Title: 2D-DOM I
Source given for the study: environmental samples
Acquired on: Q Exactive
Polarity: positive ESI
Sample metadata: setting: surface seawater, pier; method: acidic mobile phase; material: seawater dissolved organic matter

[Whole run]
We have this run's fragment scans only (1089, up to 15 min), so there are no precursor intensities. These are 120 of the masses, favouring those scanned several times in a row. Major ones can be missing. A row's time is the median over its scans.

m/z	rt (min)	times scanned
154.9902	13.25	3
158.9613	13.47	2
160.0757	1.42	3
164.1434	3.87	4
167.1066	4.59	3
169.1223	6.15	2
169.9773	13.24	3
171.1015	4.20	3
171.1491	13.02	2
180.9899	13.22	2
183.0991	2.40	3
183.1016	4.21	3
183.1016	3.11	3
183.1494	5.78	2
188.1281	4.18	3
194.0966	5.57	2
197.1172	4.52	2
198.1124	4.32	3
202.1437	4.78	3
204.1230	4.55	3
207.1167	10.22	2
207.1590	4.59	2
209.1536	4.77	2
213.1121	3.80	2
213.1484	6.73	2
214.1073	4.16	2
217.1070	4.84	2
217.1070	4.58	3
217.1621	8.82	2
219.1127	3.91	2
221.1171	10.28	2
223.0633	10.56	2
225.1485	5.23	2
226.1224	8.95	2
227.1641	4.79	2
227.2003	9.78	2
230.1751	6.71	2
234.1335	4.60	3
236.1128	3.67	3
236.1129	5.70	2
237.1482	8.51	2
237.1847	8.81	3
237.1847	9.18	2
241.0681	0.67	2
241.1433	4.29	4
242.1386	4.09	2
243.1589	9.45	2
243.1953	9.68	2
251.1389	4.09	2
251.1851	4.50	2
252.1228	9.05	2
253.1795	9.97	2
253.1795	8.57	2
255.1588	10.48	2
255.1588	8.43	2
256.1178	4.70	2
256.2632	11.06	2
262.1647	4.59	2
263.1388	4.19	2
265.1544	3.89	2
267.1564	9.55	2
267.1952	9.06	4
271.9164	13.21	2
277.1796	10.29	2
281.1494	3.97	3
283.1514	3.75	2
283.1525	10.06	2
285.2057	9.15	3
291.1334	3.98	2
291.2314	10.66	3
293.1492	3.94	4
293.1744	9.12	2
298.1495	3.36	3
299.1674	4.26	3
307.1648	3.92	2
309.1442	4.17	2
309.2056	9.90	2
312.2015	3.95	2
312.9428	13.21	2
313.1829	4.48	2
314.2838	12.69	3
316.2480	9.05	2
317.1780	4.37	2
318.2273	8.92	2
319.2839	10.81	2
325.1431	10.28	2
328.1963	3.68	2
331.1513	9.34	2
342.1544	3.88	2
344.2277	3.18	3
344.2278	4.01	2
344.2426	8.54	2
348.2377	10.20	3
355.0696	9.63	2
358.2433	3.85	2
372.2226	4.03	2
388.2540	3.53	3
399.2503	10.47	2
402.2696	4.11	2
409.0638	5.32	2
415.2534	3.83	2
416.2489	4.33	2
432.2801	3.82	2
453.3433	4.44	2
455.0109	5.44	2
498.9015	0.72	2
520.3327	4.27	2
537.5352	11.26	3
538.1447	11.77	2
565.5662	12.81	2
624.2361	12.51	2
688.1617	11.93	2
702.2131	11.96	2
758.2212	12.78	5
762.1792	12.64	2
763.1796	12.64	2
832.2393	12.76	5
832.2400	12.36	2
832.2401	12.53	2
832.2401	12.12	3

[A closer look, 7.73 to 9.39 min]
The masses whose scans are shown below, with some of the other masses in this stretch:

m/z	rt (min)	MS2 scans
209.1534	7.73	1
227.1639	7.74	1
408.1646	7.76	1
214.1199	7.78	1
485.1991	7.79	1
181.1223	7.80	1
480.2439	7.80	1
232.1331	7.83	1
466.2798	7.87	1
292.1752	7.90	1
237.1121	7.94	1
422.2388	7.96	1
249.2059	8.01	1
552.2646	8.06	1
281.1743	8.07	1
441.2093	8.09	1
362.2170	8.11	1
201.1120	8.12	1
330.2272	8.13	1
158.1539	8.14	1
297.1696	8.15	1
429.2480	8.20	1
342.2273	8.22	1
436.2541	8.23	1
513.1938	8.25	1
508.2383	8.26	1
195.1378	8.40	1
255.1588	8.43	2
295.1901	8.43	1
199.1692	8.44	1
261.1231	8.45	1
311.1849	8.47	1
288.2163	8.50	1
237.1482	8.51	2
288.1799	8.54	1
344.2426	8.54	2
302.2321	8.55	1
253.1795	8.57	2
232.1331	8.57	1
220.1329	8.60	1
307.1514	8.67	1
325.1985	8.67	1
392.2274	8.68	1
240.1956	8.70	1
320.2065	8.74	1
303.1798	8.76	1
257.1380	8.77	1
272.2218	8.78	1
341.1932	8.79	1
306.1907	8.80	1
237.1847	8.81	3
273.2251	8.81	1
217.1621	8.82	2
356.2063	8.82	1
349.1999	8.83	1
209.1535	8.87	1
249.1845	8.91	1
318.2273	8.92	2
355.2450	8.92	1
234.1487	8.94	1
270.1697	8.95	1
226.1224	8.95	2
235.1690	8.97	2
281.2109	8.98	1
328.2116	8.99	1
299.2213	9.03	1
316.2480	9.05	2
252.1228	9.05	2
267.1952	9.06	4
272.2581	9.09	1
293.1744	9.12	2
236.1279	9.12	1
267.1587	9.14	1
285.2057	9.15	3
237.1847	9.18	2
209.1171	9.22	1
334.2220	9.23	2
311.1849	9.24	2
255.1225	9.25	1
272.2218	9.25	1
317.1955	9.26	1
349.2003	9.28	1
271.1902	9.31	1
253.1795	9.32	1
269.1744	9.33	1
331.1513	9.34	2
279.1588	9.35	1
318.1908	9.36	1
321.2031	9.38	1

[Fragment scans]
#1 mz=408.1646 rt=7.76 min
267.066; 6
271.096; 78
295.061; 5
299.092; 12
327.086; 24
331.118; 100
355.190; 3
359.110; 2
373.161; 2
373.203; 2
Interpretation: C20H26NO8+; most likely C20H22O8 as [M+NH4]+. No structure assigned.
Peak assignments: m/z 331.118 C18H19O6+ (C2H7NO2 lost) | m/z 327.086 C18H15O6+ | m/z 299.092 C17H15O5+ | m/z 295.061 C17H11O5+ | m/z 271.096 C16H15O4+

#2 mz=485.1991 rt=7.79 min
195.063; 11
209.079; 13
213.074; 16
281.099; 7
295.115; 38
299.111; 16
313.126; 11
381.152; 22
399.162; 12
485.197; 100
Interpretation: Formula candidates: C21H34NaO11+, score 0.77. Top candidate: [M+Na]+ of C21H34O11. If C21H34NaO11+: assigned ions: 399.162 C17H28NaO9+, 381.152 C17H26NaO8+, 313.126 C13H22NaO7+, 299.111 C12H20NaO7+, 295.115 C13H20NaO6+, 213.074 C8H14NaO5+, 209.079 C9H14NaO4+, 195.063 C8H12NaO4+.

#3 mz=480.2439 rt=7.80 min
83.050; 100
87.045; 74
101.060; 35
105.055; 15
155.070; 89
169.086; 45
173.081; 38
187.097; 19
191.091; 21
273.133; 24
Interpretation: C21H38NO11+; most likely C21H34O11 as [M+NH4]+. No structure assigned. Likely class: Carboxylic acids and derivatives.
Peak assignments: m/z 273.133 C13H21O6+ | m/z 191.091 C8H15O5+ | m/z 187.097 C9H15O4+ | m/z 173.081 C8H13O4+ | m/z 169.086 C9H13O3+ | m/z 155.070 C8H11O3+ | m/z 105.055 C4H9O3+ | m/z 101.060 C5H9O2+ | m/z 87.045 C4H7O2+ | m/z 83.050 C5H7O+

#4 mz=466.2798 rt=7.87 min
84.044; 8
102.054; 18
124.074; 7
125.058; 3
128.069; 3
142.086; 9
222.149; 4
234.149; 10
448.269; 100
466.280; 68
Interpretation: C25H40NO7+; most likely C25H39NO7 as [M+H]+. No structure assigned.
Peak assignments: m/z 466.280 C25H40NO7+ precursor | m/z 448.269 C25H38NO6+ (H2O lost) | m/z 234.149 C14H20NO2+ | m/z 222.149 C13H20NO2+ | m/z 142.086 C7H12NO2+ | m/z 84.044 C4H6NO+

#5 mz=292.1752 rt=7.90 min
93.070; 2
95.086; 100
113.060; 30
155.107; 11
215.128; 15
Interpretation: Composition C13H26NO6+; not identified further. Likely class: Carboxylic acids and derivatives.
Peak assignments: m/z 215.128 C11H19O4+ (C2H7NO2 lost) | m/z 155.107 C9H15O2+ | m/z 113.060 C6H9O2+ | m/z 95.086 C7H11+

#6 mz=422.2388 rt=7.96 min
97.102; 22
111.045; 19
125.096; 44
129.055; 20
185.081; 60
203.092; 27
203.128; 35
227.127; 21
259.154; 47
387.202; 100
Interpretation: C19H36NO9+; most likely C19H32O9 as [M+NH4]+. No structure assigned.
Peak assignments: m/z 387.202 C19H31O8+ (H2O + NH3 lost) | m/z 259.154 C13H23O5+ | m/z 227.127 C12H19O4+ | m/z 203.128 C10H19O4+ | m/z 203.092 C9H15O5+ | m/z 185.081 C9H13O4+ | m/z 129.055 C6H9O3+ | m/z 125.096 C8H13O+ | m/z 111.045 C6H7O2+ | m/z 97.102 C7H13+

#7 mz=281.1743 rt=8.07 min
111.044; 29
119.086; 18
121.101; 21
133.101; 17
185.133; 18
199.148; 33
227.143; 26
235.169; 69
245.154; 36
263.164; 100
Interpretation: Composition C16H25O4+; not identified further.
Ranked candidates for C16H24O4 [M+H]+: CC1CCCC=CC2CC(O)CC2C(O)C=CC(=O)O1: 20% | cyclohexadecane-1,2,9,10-tetrone, O=C1CCCCCCC(=O)C(=O)CCCCCCC1=O: 4% | something else: 76%
Peak assignments: m/z 263.164 C16H23O3+ (H2O lost) | m/z 245.154 C16H21O2+ (2 H2O lost) | m/z 235.169 C15H23O2+ (CH2O2 lost) | m/z 227.143 C16H19O+ (3 H2O lost) | m/z 199.148 C15H19+ | m/z 185.133 C14H17+ | m/z 133.101 C10H13+ | m/z 121.101 C9H13+ | m/z 119.086 C9H11+ | m/z 111.044 C6H7O2+

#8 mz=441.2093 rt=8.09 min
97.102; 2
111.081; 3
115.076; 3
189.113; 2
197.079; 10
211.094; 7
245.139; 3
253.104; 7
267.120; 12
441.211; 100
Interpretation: Tentative composition C20H34NaO9+.
Peak assignments: m/z 441.211 C20H34NaO9+ precursor | m/z 267.120 C12H20NaO5+ | m/z 253.104 C11H18NaO5+ | m/z 245.139 C12H21O5+ | m/z 211.094 C9H16NaO4+ | m/z 197.079 C8H14NaO4+ | m/z 189.113 C9H17O4+ | m/z 115.076 C6H11O2+ | m/z 111.081 C7H11O+ | m/z 97.102 C7H13+

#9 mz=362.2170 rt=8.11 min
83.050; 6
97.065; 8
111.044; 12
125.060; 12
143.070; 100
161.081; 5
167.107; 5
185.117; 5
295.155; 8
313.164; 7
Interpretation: C17H32NO7+; most likely C17H28O7 as [M+NH4]+. No structure assigned.
Ranked candidates for C17H28O7 [M+NH4]+: O=C(O)CCCCCCCCC(=O)OC(=O)CCCCCC(=O)O (in silico): 21% | something else: 79%
Peak assignments: m/z 313.164 C16H25O6+ | m/z 295.155 C16H23O5+ | m/z 185.117 C10H17O3+ | m/z 167.107 C10H15O2+ | m/z 161.081 C7H13O4+ | m/z 143.070 C7H11O3+ | m/z 125.060 C7H9O2+ | m/z 111.044 C6H7O2+ | m/z 97.065 C6H9O+ | m/z 83.050 C5H7O+

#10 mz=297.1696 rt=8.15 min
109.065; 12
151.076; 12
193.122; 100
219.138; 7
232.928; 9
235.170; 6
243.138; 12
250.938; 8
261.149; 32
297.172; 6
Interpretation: Composition C16H25O5+; not identified further.
Peak assignments: m/z 297.172 C16H25O5+ precursor | m/z 261.149 C16H21O3+ (2 H2O lost) | m/z 243.138 C16H19O2+ (3 H2O lost) | m/z 235.170 C15H23O2+ (CH2O3 lost) | m/z 219.138 C14H19O2+ (C2H6O3 lost) | m/z 193.122 C12H17O2+ | m/z 151.076 C9H11O2+ | m/z 109.065 C7H9O+

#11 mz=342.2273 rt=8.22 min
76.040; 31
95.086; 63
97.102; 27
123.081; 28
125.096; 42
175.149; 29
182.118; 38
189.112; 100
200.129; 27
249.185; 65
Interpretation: Tentatively the lipid FA 16:2;O2 amide of glycine (C18H31NO5, [M+H]+).
Peak assignments: m/z 249.185 C16H25O2+ (C2H7NO3 lost) | m/z 200.129 C10H18NO3+ | m/z 189.112 C9H17O4+ | m/z 182.118 C10H16NO2+ | m/z 175.149 C13H19+ | m/z 125.096 C8H13O+ | m/z 123.081 C8H11O+ | m/z 97.102 C7H13+ | m/z 95.086 C7H11+ | m/z 76.040 C2H6NO2+

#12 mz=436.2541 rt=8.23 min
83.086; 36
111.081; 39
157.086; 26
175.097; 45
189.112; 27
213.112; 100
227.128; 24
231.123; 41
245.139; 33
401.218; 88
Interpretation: Tentative composition C20H38NO9+.
Peak assignments: m/z 401.218 C20H33O8+ (H2O + NH3 lost) | m/z 245.139 C12H21O5+ | m/z 231.123 C11H19O5+ | m/z 227.128 C12H19O4+ | m/z 213.112 C11H17O4+ | m/z 189.112 C9H17O4+ | m/z 175.097 C8H15O4+ | m/z 157.086 C8H13O3+ | m/z 111.081 C7H11O+ | m/z 83.086 C6H11+

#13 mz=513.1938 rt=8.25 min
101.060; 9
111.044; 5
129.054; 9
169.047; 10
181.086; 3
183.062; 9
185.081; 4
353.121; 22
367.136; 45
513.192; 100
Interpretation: C22H34NaO12+; most likely C22H34O12 as [M+Na]+. No structure assigned.
Peak assignments: m/z 513.192 C22H34NaO12+ precursor | m/z 367.136 C16H24NaO8+ | m/z 353.121 C15H22NaO8+ | m/z 185.081 C9H13O4+ | m/z 183.062 C7H12NaO4+ | m/z 181.086 C10H13O3+ | m/z 169.047 C6H10NaO4+ | m/z 129.054 C6H9O3+ | m/z 111.044 C6H7O2+ | m/z 101.060 C5H9O2+

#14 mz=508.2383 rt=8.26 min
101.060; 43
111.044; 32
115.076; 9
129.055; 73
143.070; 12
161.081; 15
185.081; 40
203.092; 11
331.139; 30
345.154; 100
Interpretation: Elutes with scan 13, and together they fit one molecule, C22H34O12, as [M+Na]+ there and [M+NH4]+ here. So this ion is probably C22H38NO12+.
Peak assignments: m/z 345.154 C16H25O8+ | m/z 331.139 C15H23O8+ | m/z 203.092 C9H15O5+ | m/z 185.081 C9H13O4+ | m/z 161.081 C7H13O4+ | m/z 143.070 C7H11O3+ | m/z 129.055 C6H9O3+ | m/z 115.076 C6H11O2+ | m/z 111.044 C6H7O2+ | m/z 101.060 C5H9O2+

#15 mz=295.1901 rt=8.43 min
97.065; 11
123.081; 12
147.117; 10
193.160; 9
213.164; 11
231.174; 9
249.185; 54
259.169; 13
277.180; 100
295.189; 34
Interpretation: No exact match. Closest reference: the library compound, CC(C(=O)O)=C1CCC2(C)CCC(O)C(C)C2C1=O ([M+H]+ 267.1591), shifted by +28.0313 (+C2H4). Formula C17H26O4, [M+H]+. Treat the relationship as a lead only.
Peak assignments: m/z 295.189 C17H27O4+ precursor | m/z 277.180 C17H25O3+ (H2O lost) | m/z 259.169 C17H23O2+ (2 H2O lost) | m/z 249.185 C16H25O2+ (CH2O2 lost) | m/z 231.174 C16H23O+ (CH2O2 + H2O lost) | m/z 213.164 C16H21+ | m/z 193.160 C13H21O+ | m/z 147.117 C11H15+ | m/z 123.081 C8H11O+ | m/z 97.065 C6H9O+

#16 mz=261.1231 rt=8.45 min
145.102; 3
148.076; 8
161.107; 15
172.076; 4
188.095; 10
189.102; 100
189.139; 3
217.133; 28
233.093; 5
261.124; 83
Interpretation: Composition C14H17N2O3+; not identified further. Likely class: Azoles.
Peak assignments: m/z 261.124 C14H17N2O3+ precursor | m/z 233.093 C12H13N2O3+ (C2H4 lost) | m/z 217.133 C13H17N2O+ (CO2 lost) | m/z 189.102 C11H13N2O+ (C3H4O2 lost) | m/z 188.095 C11H12N2O+• | m/z 172.076 C11H10NO+ (C3H7NO2 lost) | m/z 161.107 C10H13N2+ | m/z 148.076 C9H10NO+

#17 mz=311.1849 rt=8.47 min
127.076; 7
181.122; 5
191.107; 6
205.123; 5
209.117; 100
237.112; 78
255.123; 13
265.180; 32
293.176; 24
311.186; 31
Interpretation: Composition C17H27O5+; not identified further.
Peak assignments: m/z 311.186 C17H27O5+ precursor | m/z 293.176 C17H25O4+ (H2O lost) | m/z 265.180 C16H25O3+ (CH2O2 lost) | m/z 255.123 C13H19O5+ (C4H8 lost) | m/z 237.112 C13H17O4+ (C4H10O lost) | m/z 209.117 C12H17O3+ | m/z 205.123 C13H17O2+ | m/z 191.107 C12H15O2+ | m/z 181.122 C11H17O2+ | m/z 127.076 C7H11O2+

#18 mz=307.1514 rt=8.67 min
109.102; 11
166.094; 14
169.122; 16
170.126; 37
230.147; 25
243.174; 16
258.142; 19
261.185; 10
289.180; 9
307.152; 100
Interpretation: Tentative composition C15H24NaO5+.

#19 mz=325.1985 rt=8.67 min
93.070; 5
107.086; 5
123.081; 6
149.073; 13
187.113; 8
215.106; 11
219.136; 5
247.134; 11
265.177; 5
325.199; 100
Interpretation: Neutral losses: C2H4O2 to 265.177. Low-mass fragments fit 123.081 C8H11O+, 107.086 C8H11+, 93.070 C7H9+.

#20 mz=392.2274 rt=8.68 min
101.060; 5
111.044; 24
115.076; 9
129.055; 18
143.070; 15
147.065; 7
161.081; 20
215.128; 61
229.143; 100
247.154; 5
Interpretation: C18H34NO8+; most likely C18H30O8 as [M+NH4]+. No structure assigned. Likely class: Carboxylic acids and derivatives.
Ranked candidates for C18H30O8 [M+NH4]+: CC(C)(COC(=O)CCCCCC(=O)O)COC(=O)CCCCC(=O)O (in silico): 15% | something else: 85%
Peak assignments: m/z 247.154 C12H23O5+ | m/z 229.143 C12H21O4+ | m/z 215.128 C11H19O4+ | m/z 161.081 C7H13O4+ | m/z 147.065 C6H11O4+ | m/z 143.070 C7H11O3+ | m/z 129.055 C6H9O3+ | m/z 115.076 C6H11O2+ | m/z 111.044 C6H7O2+ | m/z 101.060 C5H9O2+

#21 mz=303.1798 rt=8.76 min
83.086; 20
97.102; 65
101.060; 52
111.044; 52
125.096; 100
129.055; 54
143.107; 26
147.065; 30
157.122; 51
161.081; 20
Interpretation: C15H27O6+; most likely C15H26O6 as [M+H]+. No structure assigned.
Peak assignments: m/z 161.081 C7H13O4+ | m/z 157.122 C9H17O2+ | m/z 147.065 C6H11O4+ | m/z 143.107 C8H15O2+ | m/z 129.055 C6H9O3+ | m/z 125.096 C8H13O+ | m/z 111.044 C6H7O2+ | m/z 101.060 C5H9O2+ | m/z 97.102 C7H13+ | m/z 83.086 C6H11+

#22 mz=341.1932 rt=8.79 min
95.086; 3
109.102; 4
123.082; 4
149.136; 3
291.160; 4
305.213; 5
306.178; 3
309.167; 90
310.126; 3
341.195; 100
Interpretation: Tentative composition C16H30NaO6+.
Peak assignments: m/z 341.195 C16H30NaO6+ precursor | m/z 309.167 C15H26NaO5+ (CH4O lost)

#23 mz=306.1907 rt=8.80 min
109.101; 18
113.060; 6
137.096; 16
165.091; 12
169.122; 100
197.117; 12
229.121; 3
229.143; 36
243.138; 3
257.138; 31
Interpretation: C14H28NO6+; most likely C14H24O6 as [M+NH4]+. No structure assigned. Likely class: Fatty Acyls.
Peak assignments: m/z 257.138 C13H21O5+ | m/z 229.143 C12H21O4+ (C2H7NO2 lost) | m/z 197.117 C11H17O3+ | m/z 169.122 C10H17O2+ | m/z 165.091 C10H13O2+ | m/z 137.096 C9H13O+ | m/z 113.060 C6H9O2+ | m/z 109.101 C8H13+

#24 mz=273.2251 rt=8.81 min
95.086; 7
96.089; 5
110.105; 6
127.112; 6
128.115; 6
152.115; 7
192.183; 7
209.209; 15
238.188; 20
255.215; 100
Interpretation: Composition C15H30NO3+; not identified further. What was isolated is the M+1 isotope of that ion.

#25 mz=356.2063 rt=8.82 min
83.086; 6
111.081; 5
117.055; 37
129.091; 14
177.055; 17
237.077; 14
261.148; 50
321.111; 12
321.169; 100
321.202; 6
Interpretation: C18H30NO6+; most likely C18H26O6 as [M+NH4]+. No structure assigned.
Peak assignments: m/z 321.169 C18H25O5+ (H2O + NH3 lost) | m/z 261.148 C16H21O3+ | m/z 177.055 C10H9O3+ | m/z 129.091 C7H13O2+ | m/z 117.055 C5H9O3+ | m/z 111.081 C7H11O+ | m/z 83.086 C6H11+

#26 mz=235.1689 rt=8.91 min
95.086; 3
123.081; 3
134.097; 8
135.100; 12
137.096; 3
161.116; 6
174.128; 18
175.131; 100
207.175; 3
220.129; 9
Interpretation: Tentative composition C15H23O2+. Much of the strong signal is not assigned to this ion.

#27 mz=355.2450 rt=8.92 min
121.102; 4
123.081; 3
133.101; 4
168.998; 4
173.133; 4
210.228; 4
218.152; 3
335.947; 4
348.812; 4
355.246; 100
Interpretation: [M+Na]+ of C18H36O5; a weak lead is 11,12,13-trihydroxyoctadecanoic acid, CCCCCC(O)C(O)C(O)CCCCCCCCCC(=O)O or something close to it. Likely class: Fatty Acyls. Another ion of the same compound would help confirm this.
Peak assignments: m/z 355.246 C18H36NaO5+ precursor | m/z 173.133 C13H17+ | m/z 133.101 C10H13+ | m/z 123.081 C8H11O+ | m/z 121.102 C9H13+

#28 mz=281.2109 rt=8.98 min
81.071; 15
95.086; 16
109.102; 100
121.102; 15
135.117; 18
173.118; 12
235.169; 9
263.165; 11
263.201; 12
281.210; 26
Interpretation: Composition C17H29O3+; not identified further.
Peak assignments: m/z 281.210 C17H29O3+ precursor | m/z 263.201 C17H27O2+ (H2O lost) | m/z 235.169 C15H23O2+ (C2H6O lost) | m/z 173.118 C9H17O3+ | m/z 135.117 C10H15+ | m/z 121.102 C9H13+ | m/z 109.102 C8H13+ | m/z 95.086 C7H11+ | m/z 81.071 C6H9+

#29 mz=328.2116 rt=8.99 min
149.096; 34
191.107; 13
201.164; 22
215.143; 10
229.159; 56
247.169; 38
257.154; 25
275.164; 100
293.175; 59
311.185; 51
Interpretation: C17H30NO5+; most likely C17H26O5 as [M+NH4]+. No structure assigned.
Peak assignments: m/z 311.185 C17H27O5+ (NH3 lost) | m/z 293.175 C17H25O4+ (H2O + NH3 lost) | m/z 275.164 C17H23O3+ (2 H2O + NH3 lost) | m/z 257.154 C17H21O2+ | m/z 247.169 C16H23O2+ | m/z 229.159 C16H21O+ | m/z 215.143 C15H19O+ | m/z 201.164 C15H21+ | m/z 149.096 C10H13O+

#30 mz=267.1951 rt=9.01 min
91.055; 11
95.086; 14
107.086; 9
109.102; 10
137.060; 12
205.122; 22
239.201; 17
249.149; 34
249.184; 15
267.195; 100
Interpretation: Composition C16H27O3+; not identified further.
Peak assignments: m/z 267.195 C16H27O3+ precursor | m/z 249.184 C16H25O2+ (H2O lost) | m/z 239.201 C15H27O2+ (CO lost) | m/z 205.122 C13H17O2+ | m/z 137.060 C8H9O2+ | m/z 109.102 C8H13+ | m/z 107.086 C8H11+ | m/z 95.086 C7H11+ | m/z 91.055 C7H7+

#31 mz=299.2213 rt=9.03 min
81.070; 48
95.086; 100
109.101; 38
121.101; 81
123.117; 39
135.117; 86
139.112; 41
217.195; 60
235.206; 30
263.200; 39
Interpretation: Composition C17H31O4+; not identified further.
Peak assignments: m/z 263.200 C17H27O2+ (2 H2O lost) | m/z 235.206 C16H27O+ (CH2O2 + H2O lost) | m/z 217.195 C16H25+ | m/z 139.112 C9H15O+ | m/z 135.117 C10H15+ | m/z 123.117 C9H15+ | m/z 121.101 C9H13+ | m/z 109.101 C8H13+ | m/z 95.086 C7H11+ | m/z 81.070 C6H9+

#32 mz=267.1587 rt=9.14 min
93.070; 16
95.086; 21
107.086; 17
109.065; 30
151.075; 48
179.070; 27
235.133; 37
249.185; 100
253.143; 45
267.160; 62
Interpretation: Composition C15H23O4+; not identified further.
Peak assignments: m/z 267.160 C15H23O4+ precursor | m/z 253.143 C14H21O4+ (CH2 lost) | m/z 235.133 C14H19O3+ (CH4O lost) | m/z 179.070 C10H11O3+ (C5H12O lost) | m/z 151.075 C9H11O2+ | m/z 109.065 C7H9O+ | m/z 107.086 C8H11+ | m/z 95.086 C7H11+ | m/z 93.070 C7H9+

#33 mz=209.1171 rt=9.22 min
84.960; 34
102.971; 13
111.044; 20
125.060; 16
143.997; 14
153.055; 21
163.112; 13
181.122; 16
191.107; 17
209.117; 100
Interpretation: Composition C12H17O3+; not identified further. May be an in-source fragment.
Peak assignments: m/z 209.117 C12H17O3+ precursor | m/z 191.107 C12H15O2+ (H2O lost) | m/z 181.122 C11H17O2+ (CO lost) | m/z 163.112 C11H15O+ (CH2O2 lost) | m/z 153.055 C8H9O3+ (C4H8 lost) | m/z 125.060 C7H9O2+ (C5H8O lost) | m/z 111.044 C6H7O2+ (C6H10O lost)

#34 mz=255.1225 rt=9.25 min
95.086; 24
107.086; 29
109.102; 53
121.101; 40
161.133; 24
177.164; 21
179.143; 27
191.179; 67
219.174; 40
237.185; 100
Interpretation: Tentative composition C13H19O5+.
Peak assignments: m/z 121.101 C9H13+ | m/z 109.102 C8H13+ | m/z 107.086 C8H11+ | m/z 95.086 C7H11+

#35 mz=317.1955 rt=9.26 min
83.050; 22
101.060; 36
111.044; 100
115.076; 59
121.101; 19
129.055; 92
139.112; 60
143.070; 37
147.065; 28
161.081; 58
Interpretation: C16H29O6+; most likely C16H28O6 as [M+H]+. No structure assigned.
Peak assignments: m/z 161.081 C7H13O4+ | m/z 147.065 C6H11O4+ | m/z 143.070 C7H11O3+ | m/z 139.112 C9H15O+ | m/z 129.055 C6H9O3+ | m/z 121.101 C9H13+ | m/z 115.076 C6H11O2+ | m/z 111.044 C6H7O2+ | m/z 101.060 C5H9O2+ | m/z 83.050 C5H7O+

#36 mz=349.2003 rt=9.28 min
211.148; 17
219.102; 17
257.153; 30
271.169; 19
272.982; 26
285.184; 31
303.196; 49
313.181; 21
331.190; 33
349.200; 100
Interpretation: C20H29O5+; most likely C20H28O5 as [M+H]+. No structure assigned.
Peak assignments: m/z 349.200 C20H29O5+ precursor | m/z 313.181 C20H25O3+ (2 H2O lost) | m/z 303.196 C19H27O3+ (CH2O2 lost) | m/z 285.184 C19H25O2+ (CH2O2 + H2O lost) | m/z 271.169 C18H23O2+ (C2H6O3 lost) | m/z 257.153 C17H21O2+ (C3H8O3 lost) | m/z 219.102 C13H15O3+ | m/z 211.148 C16H19+

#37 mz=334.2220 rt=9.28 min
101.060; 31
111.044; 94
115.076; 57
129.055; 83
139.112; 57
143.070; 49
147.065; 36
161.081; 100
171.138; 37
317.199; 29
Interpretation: Appears at about the same time as scan 35, and together they fit one molecule, C16H28O6, as [M+H]+ there and [M+NH4]+ here. The ion is then C16H32NO6+.
Peak assignments: m/z 171.138 C10H19O2+ | m/z 161.081 C7H13O4+ | m/z 147.065 C6H11O4+ | m/z 143.070 C7H11O3+ | m/z 139.112 C9H15O+ | m/z 129.055 C6H9O3+ | m/z 115.076 C6H11O2+ | m/z 111.044 C6H7O2+ | m/z 101.060 C5H9O2+

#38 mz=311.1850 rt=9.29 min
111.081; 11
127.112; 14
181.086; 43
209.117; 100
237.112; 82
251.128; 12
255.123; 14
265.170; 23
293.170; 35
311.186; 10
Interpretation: C17H27O5+; most likely C17H26O5 as [M+H]+. No structure assigned.
Peak assignments: m/z 311.186 C17H27O5+ precursor | m/z 255.123 C13H19O5+ (C4H8 lost) | m/z 251.128 C14H19O4+ (C3H8O lost) | m/z 237.112 C13H17O4+ (C4H10O lost) | m/z 209.117 C12H17O3+ | m/z 181.086 C10H13O3+ | m/z 127.112 C8H15O+ | m/z 111.081 C7H11O+

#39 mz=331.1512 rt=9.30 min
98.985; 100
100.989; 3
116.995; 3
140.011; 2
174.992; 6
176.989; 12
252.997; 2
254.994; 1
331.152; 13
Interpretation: Composition C17H24NaO5+; not identified further. Another ion of the same compound would help confirm this.

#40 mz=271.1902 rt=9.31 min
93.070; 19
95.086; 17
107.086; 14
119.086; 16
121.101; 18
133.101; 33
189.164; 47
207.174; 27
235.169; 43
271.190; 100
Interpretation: Composition C15H27O4+; not identified further. Likely class: Fatty Acyls.
Peak assignments: m/z 271.190 C15H27O4+ precursor | m/z 235.169 C15H23O2+ (2 H2O lost) | m/z 207.174 C14H23O+ (CH2O2 + H2O lost) | m/z 189.164 C14H21+ | m/z 133.101 C10H13+ | m/z 121.101 C9H13+ | m/z 119.086 C9H11+ | m/z 107.086 C8H11+ | m/z 95.086 C7H11+ | m/z 93.070 C7H9+

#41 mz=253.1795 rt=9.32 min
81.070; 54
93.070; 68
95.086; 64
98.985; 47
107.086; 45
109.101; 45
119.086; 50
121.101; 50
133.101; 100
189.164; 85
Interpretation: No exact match. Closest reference: Brassylic acid, O=C(O)CCCCCCCCCCCC(=O)O ([M+H-H2O]+ 227.1642), shifted by +26.0157 (+C2H2). Ion formula C15H25O3+. Suggests C2H2 more (two carbons and a double bond). The scaffold is a hypothesis.
Peak assignments: m/z 189.164 C14H21+ (CH2O2 + H2O lost) | m/z 133.101 C10H13+ | m/z 121.101 C9H13+ | m/z 119.086 C9H11+ | m/z 109.101 C8H13+ | m/z 107.086 C8H11+ | m/z 95.086 C7H11+ | m/z 93.070 C7H9+ | m/z 81.070 C6H9+

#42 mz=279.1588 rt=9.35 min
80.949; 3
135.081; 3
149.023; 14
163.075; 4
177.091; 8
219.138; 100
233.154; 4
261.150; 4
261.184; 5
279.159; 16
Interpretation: C16H23O4+; most likely C16H22O4 as [M+H]+. No structure assigned.
Peak assignments: m/z 279.159 C16H23O4+ precursor | m/z 261.150 C16H21O3+ (H2O lost) | m/z 219.138 C14H19O2+ (C2H4O2 lost) | m/z 177.091 C11H13O2+ | m/z 149.023 C8H5O3+

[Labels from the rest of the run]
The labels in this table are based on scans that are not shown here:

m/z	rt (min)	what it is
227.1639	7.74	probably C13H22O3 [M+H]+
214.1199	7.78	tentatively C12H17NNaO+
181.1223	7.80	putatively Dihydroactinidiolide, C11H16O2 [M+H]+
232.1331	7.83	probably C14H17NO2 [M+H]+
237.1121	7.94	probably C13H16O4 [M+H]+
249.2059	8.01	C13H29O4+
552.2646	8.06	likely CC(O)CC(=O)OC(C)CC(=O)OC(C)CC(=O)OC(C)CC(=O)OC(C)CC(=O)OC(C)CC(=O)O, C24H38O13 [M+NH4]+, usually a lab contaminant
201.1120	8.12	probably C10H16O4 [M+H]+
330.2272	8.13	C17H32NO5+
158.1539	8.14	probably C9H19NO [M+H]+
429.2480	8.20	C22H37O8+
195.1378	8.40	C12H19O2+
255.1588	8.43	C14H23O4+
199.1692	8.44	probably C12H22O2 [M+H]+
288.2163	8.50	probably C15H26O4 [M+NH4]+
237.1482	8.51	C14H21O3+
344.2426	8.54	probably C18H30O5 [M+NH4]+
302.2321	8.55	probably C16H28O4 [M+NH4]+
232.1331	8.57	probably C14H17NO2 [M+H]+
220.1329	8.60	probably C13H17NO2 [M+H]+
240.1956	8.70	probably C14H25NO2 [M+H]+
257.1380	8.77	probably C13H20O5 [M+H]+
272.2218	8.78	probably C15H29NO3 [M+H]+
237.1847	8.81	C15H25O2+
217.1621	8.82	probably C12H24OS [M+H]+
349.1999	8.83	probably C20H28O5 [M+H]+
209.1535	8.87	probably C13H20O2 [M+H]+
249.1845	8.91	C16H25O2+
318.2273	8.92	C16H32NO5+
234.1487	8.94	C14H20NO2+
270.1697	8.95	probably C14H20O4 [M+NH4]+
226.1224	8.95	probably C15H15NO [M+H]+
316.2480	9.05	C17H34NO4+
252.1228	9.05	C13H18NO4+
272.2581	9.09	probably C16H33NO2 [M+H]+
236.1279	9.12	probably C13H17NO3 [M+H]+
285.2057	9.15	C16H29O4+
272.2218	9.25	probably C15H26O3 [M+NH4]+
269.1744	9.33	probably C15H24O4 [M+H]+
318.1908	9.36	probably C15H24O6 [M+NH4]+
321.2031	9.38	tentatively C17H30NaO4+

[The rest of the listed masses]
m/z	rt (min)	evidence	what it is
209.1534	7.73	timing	probably [M+H-H2O]+ of the molecule that gives 227.1639 (C13H22O3)
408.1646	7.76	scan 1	probably C20H22O8 [M+NH4]+
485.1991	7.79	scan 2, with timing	probably [M+Na]+ of the molecule that gives 480.2439 (C21H34O11)
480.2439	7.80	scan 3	probably C21H34O11 [M+NH4]+
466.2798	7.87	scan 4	probably C25H39NO7 [M+H]+
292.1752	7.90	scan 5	C13H26NO6+
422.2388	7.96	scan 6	probably C19H32O9 [M+NH4]+
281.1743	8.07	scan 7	C16H25O4+
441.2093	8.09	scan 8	tentatively C20H34NaO9+
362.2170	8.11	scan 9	probably C17H28O7 [M+NH4]+
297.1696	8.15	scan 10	C16H25O5+
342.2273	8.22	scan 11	tentatively FA 16:2;O2 amide of glycine, C18H31NO5 [M+H]+
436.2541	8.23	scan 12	tentatively C20H38NO9+
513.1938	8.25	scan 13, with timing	probably [M+Na]+ of the molecule that gives 508.2383 (C22H34O12)
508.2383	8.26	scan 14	probably C22H34O12 [M+NH4]+
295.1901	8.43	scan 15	probably C17H26O4 [M+H]+
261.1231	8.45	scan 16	C14H17N2O3+
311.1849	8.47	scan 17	C17H27O5+
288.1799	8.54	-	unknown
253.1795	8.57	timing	probably [M+H-H2O]+ of the molecule that gives 288.2163 (C15H26O4)
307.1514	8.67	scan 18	tentatively C15H24NaO5+
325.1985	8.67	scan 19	unknown
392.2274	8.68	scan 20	probably C18H30O8 [M+NH4]+
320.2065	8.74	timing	probably [M+NH4]+ of the molecule that gives 303.1798 (C15H26O6)
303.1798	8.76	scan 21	probably C15H26O6 [M+H]+
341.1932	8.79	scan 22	tentatively C16H30NaO6+
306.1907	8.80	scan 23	probably C14H24O6 [M+NH4]+
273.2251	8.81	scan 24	perhaps an isotope peak of C15H30NO3+
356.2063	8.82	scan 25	probably C18H26O6 [M+NH4]+
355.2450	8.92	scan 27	tentatively 11,12,13-trihydroxyoctadecanoic acid or an isomer, C18H36O5 [M+Na]+
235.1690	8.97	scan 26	tentatively C15H23O2+ (the spectrum may be mixed)
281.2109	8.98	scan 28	C17H29O3+
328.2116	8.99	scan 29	probably C17H26O5 [M+NH4]+
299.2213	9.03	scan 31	C17H31O4+
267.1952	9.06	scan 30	C16H27O3+
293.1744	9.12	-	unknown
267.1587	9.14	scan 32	C15H23O4+
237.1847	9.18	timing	probably [M+H-H2O]+ of the molecule that gives 272.2218 (C15H26O3)
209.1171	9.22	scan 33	C12H17O3+
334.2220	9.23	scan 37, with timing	probably [M+NH4]+ of the molecule that gives 317.1955 (C16H28O6)
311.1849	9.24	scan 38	probably C17H26O5 [M+H]+
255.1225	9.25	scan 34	tentatively C13H19O5+
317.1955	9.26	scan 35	probably C16H28O6 [M+H]+
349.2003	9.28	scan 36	probably C20H28O5 [M+H]+
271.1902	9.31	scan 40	C15H27O4+
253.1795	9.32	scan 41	C15H25O3+
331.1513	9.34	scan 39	probably C17H24NaO5+
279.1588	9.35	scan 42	probably C16H22O4 [M+H]+

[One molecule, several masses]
- At 7.74 min, 2 masses probably come from one molecule, C13H22O3: 227.1639 [M+H]+ and 209.1534 [M+H-H2O]+.
- At 7.80 min, 2 masses probably come from one molecule, C21H34O11: 480.2439 [M+NH4]+ and 485.1991 [M+Na]+.
- At 8.26 min, 2 masses probably come from one molecule, C22H34O12: 508.2383 [M+NH4]+ and 513.1938 [M+Na]+.
- At 8.50 min, 2 masses probably come from one molecule, C15H26O4: 288.2163 [M+NH4]+ and 253.1795 [M+H-H2O]+.
- At 8.76 min, 2 masses probably come from one molecule, C15H26O6: 303.1798 [M+H]+ and 320.2065 [M+NH4]+.
- At 9.25 min, 2 masses probably come from one molecule, C15H26O3: 272.2218 [M+NH4]+ and 237.1847 [M+H-H2O]+.
- At 9.26 min, 2 masses probably come from one molecule, C16H28O6: 317.1955 [M+H]+ and 334.2220 [M+NH4]+.